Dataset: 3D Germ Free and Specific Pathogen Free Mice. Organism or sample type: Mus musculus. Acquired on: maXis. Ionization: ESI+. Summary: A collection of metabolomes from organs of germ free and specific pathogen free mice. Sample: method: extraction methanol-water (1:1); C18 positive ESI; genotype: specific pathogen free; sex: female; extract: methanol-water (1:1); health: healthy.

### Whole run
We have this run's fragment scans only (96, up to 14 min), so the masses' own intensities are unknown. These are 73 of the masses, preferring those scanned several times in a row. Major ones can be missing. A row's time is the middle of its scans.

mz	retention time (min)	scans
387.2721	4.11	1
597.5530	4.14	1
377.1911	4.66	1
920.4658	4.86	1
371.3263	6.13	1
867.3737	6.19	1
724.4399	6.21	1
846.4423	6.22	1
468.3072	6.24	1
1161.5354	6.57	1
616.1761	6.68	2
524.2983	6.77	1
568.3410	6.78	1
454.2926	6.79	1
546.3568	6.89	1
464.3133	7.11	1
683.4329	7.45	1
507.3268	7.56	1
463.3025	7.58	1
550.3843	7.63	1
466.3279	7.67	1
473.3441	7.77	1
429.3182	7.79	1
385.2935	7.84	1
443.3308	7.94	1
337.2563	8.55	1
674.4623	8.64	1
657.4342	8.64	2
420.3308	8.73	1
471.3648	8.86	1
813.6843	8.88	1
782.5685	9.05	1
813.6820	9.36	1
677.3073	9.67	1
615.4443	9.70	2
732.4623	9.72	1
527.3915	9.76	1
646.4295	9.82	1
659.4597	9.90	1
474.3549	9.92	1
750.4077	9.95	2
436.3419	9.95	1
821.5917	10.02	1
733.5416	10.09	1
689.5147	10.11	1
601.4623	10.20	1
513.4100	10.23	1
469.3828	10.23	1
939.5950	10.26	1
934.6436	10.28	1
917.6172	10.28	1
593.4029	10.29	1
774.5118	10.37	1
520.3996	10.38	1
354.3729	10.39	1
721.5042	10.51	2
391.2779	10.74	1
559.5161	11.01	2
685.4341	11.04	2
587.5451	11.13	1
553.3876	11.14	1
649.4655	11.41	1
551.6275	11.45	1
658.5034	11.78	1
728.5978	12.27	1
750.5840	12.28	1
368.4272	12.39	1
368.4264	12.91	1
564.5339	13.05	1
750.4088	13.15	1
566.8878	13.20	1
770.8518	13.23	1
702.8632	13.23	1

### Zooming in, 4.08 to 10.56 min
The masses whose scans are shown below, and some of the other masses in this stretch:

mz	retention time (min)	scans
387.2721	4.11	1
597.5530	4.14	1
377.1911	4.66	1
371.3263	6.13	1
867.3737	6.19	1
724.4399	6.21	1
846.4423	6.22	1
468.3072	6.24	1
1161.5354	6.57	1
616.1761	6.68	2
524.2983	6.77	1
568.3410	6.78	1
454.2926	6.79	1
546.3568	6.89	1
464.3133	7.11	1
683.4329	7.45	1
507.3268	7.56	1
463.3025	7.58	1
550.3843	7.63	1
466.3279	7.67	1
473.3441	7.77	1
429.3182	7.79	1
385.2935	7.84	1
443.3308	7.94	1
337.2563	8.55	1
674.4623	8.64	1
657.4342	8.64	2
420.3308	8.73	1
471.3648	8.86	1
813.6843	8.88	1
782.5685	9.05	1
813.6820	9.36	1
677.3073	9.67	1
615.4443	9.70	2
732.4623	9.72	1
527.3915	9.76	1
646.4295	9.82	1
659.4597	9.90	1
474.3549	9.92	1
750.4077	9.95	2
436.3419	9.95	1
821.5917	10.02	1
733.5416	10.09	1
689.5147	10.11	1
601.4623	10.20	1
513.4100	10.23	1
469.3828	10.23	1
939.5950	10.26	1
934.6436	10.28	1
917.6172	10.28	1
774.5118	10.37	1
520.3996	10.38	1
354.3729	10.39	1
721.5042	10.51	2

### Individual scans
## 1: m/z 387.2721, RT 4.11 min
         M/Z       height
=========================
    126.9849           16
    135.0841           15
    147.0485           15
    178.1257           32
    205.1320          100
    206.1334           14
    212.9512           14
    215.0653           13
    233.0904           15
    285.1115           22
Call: Composition C20H36N4NaO2+; not identified further. A better scan would help confirm this. Much of the strong signal is not assigned to this ion.

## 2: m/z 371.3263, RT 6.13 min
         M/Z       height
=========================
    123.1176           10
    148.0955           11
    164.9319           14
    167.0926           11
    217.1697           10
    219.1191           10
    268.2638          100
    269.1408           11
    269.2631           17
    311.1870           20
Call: Best ion formula, uncertain: C21H43N2O3+. Estimated probability 0.82.
Peak formulas, by exact mass: 268.2638: C17H34NO+ | 123.1176: C9H15+

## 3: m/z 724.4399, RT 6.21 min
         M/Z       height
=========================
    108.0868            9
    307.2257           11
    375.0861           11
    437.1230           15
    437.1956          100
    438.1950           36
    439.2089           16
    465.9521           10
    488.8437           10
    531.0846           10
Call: Tentative formulas, best first: C35H67NO12P+, score 0.23.

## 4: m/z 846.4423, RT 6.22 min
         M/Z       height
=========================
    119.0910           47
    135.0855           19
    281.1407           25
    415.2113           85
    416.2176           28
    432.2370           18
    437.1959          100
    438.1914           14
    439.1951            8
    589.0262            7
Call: Best ion formula, uncertain: C48H64NO12+. This ion alone may not settle the call. Estimated probability 0.75.
Peak formulas, by exact mass: 439.1951: C22H31O9+ | 438.1914: C25H28NO6+ | 437.1959: C26H29O6+ | 432.2370: C24H34NO6+ | 415.2113: C24H31O6+ | 281.1407: C18H19NO2+•

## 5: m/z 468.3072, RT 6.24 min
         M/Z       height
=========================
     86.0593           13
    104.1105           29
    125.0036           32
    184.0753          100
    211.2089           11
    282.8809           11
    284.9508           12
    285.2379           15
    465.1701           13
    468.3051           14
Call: Composition C22H47NO7P+; not identified further.

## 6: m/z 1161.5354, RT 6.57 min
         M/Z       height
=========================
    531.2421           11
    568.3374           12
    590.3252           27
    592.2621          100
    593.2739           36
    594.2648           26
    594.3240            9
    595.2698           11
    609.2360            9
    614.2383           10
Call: Composition C56H88N2NaO18P2+; not identified further. This ion alone may not settle the call. Much of the strong signal is not assigned to this ion.

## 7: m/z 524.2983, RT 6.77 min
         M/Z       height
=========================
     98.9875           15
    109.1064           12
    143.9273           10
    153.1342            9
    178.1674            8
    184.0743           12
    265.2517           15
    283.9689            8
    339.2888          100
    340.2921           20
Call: C24H47NO9P+; most likely C24H46NO9P as [M+H]+. No structure assigned. Estimated probability 0.82.
Peak formulas, by exact mass: 339.2888: C21H39O3+ | 265.2517: C18H33O+ | 184.0743: C5H15NO4P+

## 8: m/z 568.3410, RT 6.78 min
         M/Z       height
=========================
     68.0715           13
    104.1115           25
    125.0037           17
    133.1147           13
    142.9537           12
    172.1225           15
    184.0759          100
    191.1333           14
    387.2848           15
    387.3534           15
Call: Tentatively the lipid LPC 22:6 (C30H50NO7P, [M+H]+).

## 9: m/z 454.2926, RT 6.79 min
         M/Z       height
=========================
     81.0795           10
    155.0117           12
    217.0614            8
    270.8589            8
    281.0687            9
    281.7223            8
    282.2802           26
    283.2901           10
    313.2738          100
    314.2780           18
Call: Composition C21H45NO7P+; not identified further. Estimated probability 0.98.
Peak formulas, by exact mass: 313.2738: C19H37O3+ | 282.2802: C18H36NO+ | 217.0614: C9H14O4P+

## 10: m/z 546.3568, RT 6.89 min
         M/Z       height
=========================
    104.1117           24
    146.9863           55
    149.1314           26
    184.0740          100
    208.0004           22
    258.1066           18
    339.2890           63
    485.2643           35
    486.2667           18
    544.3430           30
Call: Composition C28H53NO7P+; not identified further. A better scan would help confirm this.

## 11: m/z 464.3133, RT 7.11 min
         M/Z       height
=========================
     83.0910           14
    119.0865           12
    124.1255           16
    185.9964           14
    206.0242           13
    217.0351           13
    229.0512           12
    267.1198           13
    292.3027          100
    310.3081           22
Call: Best ion formula, uncertain: C23H47NO6P+.

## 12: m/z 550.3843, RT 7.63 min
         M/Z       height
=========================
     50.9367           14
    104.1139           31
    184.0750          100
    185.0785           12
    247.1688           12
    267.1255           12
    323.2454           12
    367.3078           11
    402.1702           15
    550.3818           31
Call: C28H57NO7P+; most likely C28H56NO7P as [M+H]+. No structure assigned.

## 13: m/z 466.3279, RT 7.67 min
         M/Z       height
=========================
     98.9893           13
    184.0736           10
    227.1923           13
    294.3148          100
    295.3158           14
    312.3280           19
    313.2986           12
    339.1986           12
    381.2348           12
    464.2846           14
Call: Best ion formula, uncertain: C23H49NO6P+. Estimated probability 0.83.
Peak formulas, by exact mass: 312.3280: C20H42NO+ | 294.3148: C20H40N+ | 184.0736: C5H15NO4P+

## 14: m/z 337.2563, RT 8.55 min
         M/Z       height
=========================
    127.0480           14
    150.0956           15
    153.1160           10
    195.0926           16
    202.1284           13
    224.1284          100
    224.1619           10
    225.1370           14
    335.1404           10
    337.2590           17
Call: Best ion formula, uncertain: C20H34NO3+. What was isolated is the M+1 isotope of that ion. Estimated probability 0.66.

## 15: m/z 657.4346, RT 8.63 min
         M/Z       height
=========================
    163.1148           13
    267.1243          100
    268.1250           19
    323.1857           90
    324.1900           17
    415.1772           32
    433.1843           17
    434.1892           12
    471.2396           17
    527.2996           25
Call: [M+H]+ of C39H60O8; best candidate, uncertain: CC(C)(C)c1cc(CCC(=O)OCC(CO)(CO)COC(=O)CCc2cc(C(C)(C)C)c(O)c(C(C)(C)C)c2)cc(C(C)(C)C)c1O. Estimated probability 0.63.
Peak formulas, by exact mass: 527.2996: C31H43O7+ | 471.2396: C27H35O7+ | 433.1843: C23H29O8+ | 415.1772: C23H27O7+ | 323.1857: C18H27O5+ | 267.1243: C14H19O5+
Candidates for C39H60O8 [M+H]+, with the chance of each: 63% CC(C)(C)c1cc(CCC(=O)OCC(CO)(CO)COC(=O)CCc2cc(C(C)(C)C)c(O)c(C(C)(C)C)c2)cc(C(C)(C)C)c1O | 7% CC(C)(C)c1cc(CCC(=O)OCC(C)(COC(=O)CCc2cc(C(C)(C)C)c(O)c(C(C)(C)C)c2)C(O)O)cc(C(C)(C)C)c1O | 30% not listed

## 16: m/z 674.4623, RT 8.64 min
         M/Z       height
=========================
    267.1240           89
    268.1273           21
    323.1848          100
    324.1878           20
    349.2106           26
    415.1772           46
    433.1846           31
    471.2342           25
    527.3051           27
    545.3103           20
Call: Elutes with scan 15, and together they fit one molecule, C39H60O8, as [M+H]+ there and [M+NH4]+ here. That would make the ion C39H64NO8+.
Peak formulas, by exact mass: 545.3103: C31H45O8+ | 433.1846: C23H29O8+ | 323.1848: C18H27O5+ | 267.1240: C14H19O5+

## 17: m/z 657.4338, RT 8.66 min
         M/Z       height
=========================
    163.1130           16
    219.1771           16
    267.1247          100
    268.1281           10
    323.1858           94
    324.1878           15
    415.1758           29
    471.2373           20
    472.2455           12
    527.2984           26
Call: Composition C39H61O8+; not identified further. Estimated probability 0.92.
Peak formulas, by exact mass: 527.2984: C31H43O7+ | 472.2455: C27H36O7+• | 471.2373: C27H35O7+ | 415.1758: C23H27O7+ | 323.1858: C18H27O5+

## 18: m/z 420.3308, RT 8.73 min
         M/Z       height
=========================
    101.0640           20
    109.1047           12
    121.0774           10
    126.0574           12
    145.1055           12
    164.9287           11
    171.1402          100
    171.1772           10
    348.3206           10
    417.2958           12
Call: Best ion formula, uncertain: C22H46NO6+. A better scan would help confirm this. Much of the strong signal is not assigned to this ion.

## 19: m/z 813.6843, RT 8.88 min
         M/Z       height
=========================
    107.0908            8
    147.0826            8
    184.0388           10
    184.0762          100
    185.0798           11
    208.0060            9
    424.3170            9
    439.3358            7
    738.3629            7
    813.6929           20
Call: Likely the lipid SM 42:2;O2 (C47H93N2O6P, [M+H]+). Estimated probability 0.75.
Peak formulas, by exact mass: 813.6929: precursor | 424.3170: C21H47NO5P+ | 184.0762: C12H10NO+ | 184.0388: C11H6NO2+

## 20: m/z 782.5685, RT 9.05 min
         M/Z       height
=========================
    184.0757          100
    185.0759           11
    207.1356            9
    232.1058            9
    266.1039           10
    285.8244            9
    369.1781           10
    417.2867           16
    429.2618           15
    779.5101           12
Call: Likely the lipid PC 36:4 (C44H80NO8P, [M+H]+). Estimated probability 0.75.
Peak formulas, by exact mass: 266.1039: C13H16NO5+ | 184.0757: C12H10NO+

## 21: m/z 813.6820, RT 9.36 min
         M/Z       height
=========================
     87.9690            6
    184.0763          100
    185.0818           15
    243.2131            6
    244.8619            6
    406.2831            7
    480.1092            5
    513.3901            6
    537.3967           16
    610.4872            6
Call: Likely the lipid SM 42:2;O2 (C47H93N2O6P, [M+H]+). Estimated probability 0.75.
Peak formulas, by exact mass: 184.0763: C12H10NO+

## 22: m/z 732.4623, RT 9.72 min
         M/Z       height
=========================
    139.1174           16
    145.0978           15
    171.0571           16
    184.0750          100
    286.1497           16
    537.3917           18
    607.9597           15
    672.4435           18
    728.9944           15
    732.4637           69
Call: Precursor ion composition C41H67NO8P+; no structure assigned.
Peak formulas, by exact mass: 732.4637: precursor | 184.0750: C12H10NO+

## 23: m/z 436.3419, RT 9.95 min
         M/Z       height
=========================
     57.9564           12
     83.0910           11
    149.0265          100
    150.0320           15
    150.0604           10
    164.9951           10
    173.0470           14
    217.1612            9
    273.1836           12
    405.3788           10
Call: Composition C26H46NO4+; not identified further.

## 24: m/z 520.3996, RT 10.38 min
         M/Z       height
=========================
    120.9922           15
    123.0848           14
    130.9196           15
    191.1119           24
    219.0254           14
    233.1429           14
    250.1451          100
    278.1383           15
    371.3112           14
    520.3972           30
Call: Best ion formula, uncertain: C31H54NO5+. A better scan would help confirm this.

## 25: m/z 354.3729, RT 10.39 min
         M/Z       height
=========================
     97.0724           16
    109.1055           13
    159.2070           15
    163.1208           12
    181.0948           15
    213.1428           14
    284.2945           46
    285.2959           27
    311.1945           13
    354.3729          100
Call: Best ion formula, uncertain: C23H48NO+. Much of the strong signal is not assigned to this ion.

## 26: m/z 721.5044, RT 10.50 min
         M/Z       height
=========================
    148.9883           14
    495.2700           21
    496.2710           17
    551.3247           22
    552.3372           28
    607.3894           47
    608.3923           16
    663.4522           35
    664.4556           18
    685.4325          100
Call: Best ion formula, uncertain: C44H70N2O4P+. This ion alone may not settle the call.

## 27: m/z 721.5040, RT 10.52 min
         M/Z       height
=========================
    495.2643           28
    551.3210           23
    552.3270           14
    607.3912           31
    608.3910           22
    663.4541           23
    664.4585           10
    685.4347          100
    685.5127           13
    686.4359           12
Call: Best ion formula, uncertain: C44H70N2O4P+. This ion alone may not settle the call.

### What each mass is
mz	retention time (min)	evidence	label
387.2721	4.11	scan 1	probably C20H36N4NaO2+ (the spectrum may be mixed)
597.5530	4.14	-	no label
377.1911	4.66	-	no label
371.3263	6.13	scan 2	tentatively C21H43N2O3+
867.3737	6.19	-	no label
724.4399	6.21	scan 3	no label
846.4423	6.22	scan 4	tentatively C48H64NO12+
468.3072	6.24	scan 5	probably C22H47NO7P+
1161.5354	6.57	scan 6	probably C56H88N2NaO18P2+ (the spectrum may be mixed)
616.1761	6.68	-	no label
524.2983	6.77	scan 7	probably C24H46NO9P [M+H]+
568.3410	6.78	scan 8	tentatively LPC 22:6, C30H50NO7P [M+H]+
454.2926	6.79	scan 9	C21H45NO7P+
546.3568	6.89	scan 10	probably C28H53NO7P+
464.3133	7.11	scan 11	tentatively C23H47NO6P+
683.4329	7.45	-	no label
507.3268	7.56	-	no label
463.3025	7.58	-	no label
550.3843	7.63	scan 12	probably C28H56NO7P [M+H]+
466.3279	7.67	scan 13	tentatively C23H49NO6P+
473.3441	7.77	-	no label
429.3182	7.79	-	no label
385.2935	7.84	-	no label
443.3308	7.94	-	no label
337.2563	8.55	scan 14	perhaps an isotope peak of C20H34NO3+
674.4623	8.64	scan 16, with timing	probably [M+NH4]+ of the molecule that gives 657.4342 (C39H60O8), usually a lab contaminant
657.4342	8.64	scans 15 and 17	tentatively CC(C)(C)c1cc(CCC(=O)OCC(CO)(CO)COC(=O)CCc2cc(C(C)(C)C)c(O)c(C(C)(C)C)c2)cc(C(C)(C)C)c1O, C39H60O8 [M+H]+, usually a lab contaminant
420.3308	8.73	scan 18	tentatively C22H46NO6+ (the spectrum may be mixed)
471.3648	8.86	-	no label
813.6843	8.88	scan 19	likely SM 42:2;O2, C47H93N2O6P [M+H]+
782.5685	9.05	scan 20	likely PC 36:4, C44H80NO8P [M+H]+
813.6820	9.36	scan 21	likely SM 42:2;O2, C47H93N2O6P [M+H]+
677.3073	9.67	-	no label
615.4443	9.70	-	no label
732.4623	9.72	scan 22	C41H67NO8P+
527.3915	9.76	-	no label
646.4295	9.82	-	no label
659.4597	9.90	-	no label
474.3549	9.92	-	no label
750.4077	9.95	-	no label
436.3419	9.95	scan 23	probably C26H46NO4+
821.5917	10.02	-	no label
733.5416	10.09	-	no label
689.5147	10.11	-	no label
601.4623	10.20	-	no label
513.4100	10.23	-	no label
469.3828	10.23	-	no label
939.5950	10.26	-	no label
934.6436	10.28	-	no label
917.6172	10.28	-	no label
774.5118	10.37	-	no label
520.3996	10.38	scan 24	tentatively C31H54NO5+
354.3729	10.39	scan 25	tentatively C23H48NO+ (the spectrum may be mixed)
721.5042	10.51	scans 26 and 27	tentatively C44H70N2O4P+

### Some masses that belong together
- At 8.64 min, 2 masses probably come from one molecule, tentatively CC(C)(C)c1cc(CCC(=O)OCC(CO)(CO)COC(=O)CCc2cc(C(C)(C)C)c(O)c(C(C)(C)C)c2)cc(C(C)(C)C)c1O (C39H60O8), usually a lab contaminant: 657.4342 [M+H]+ and 674.4623 [M+NH4]+.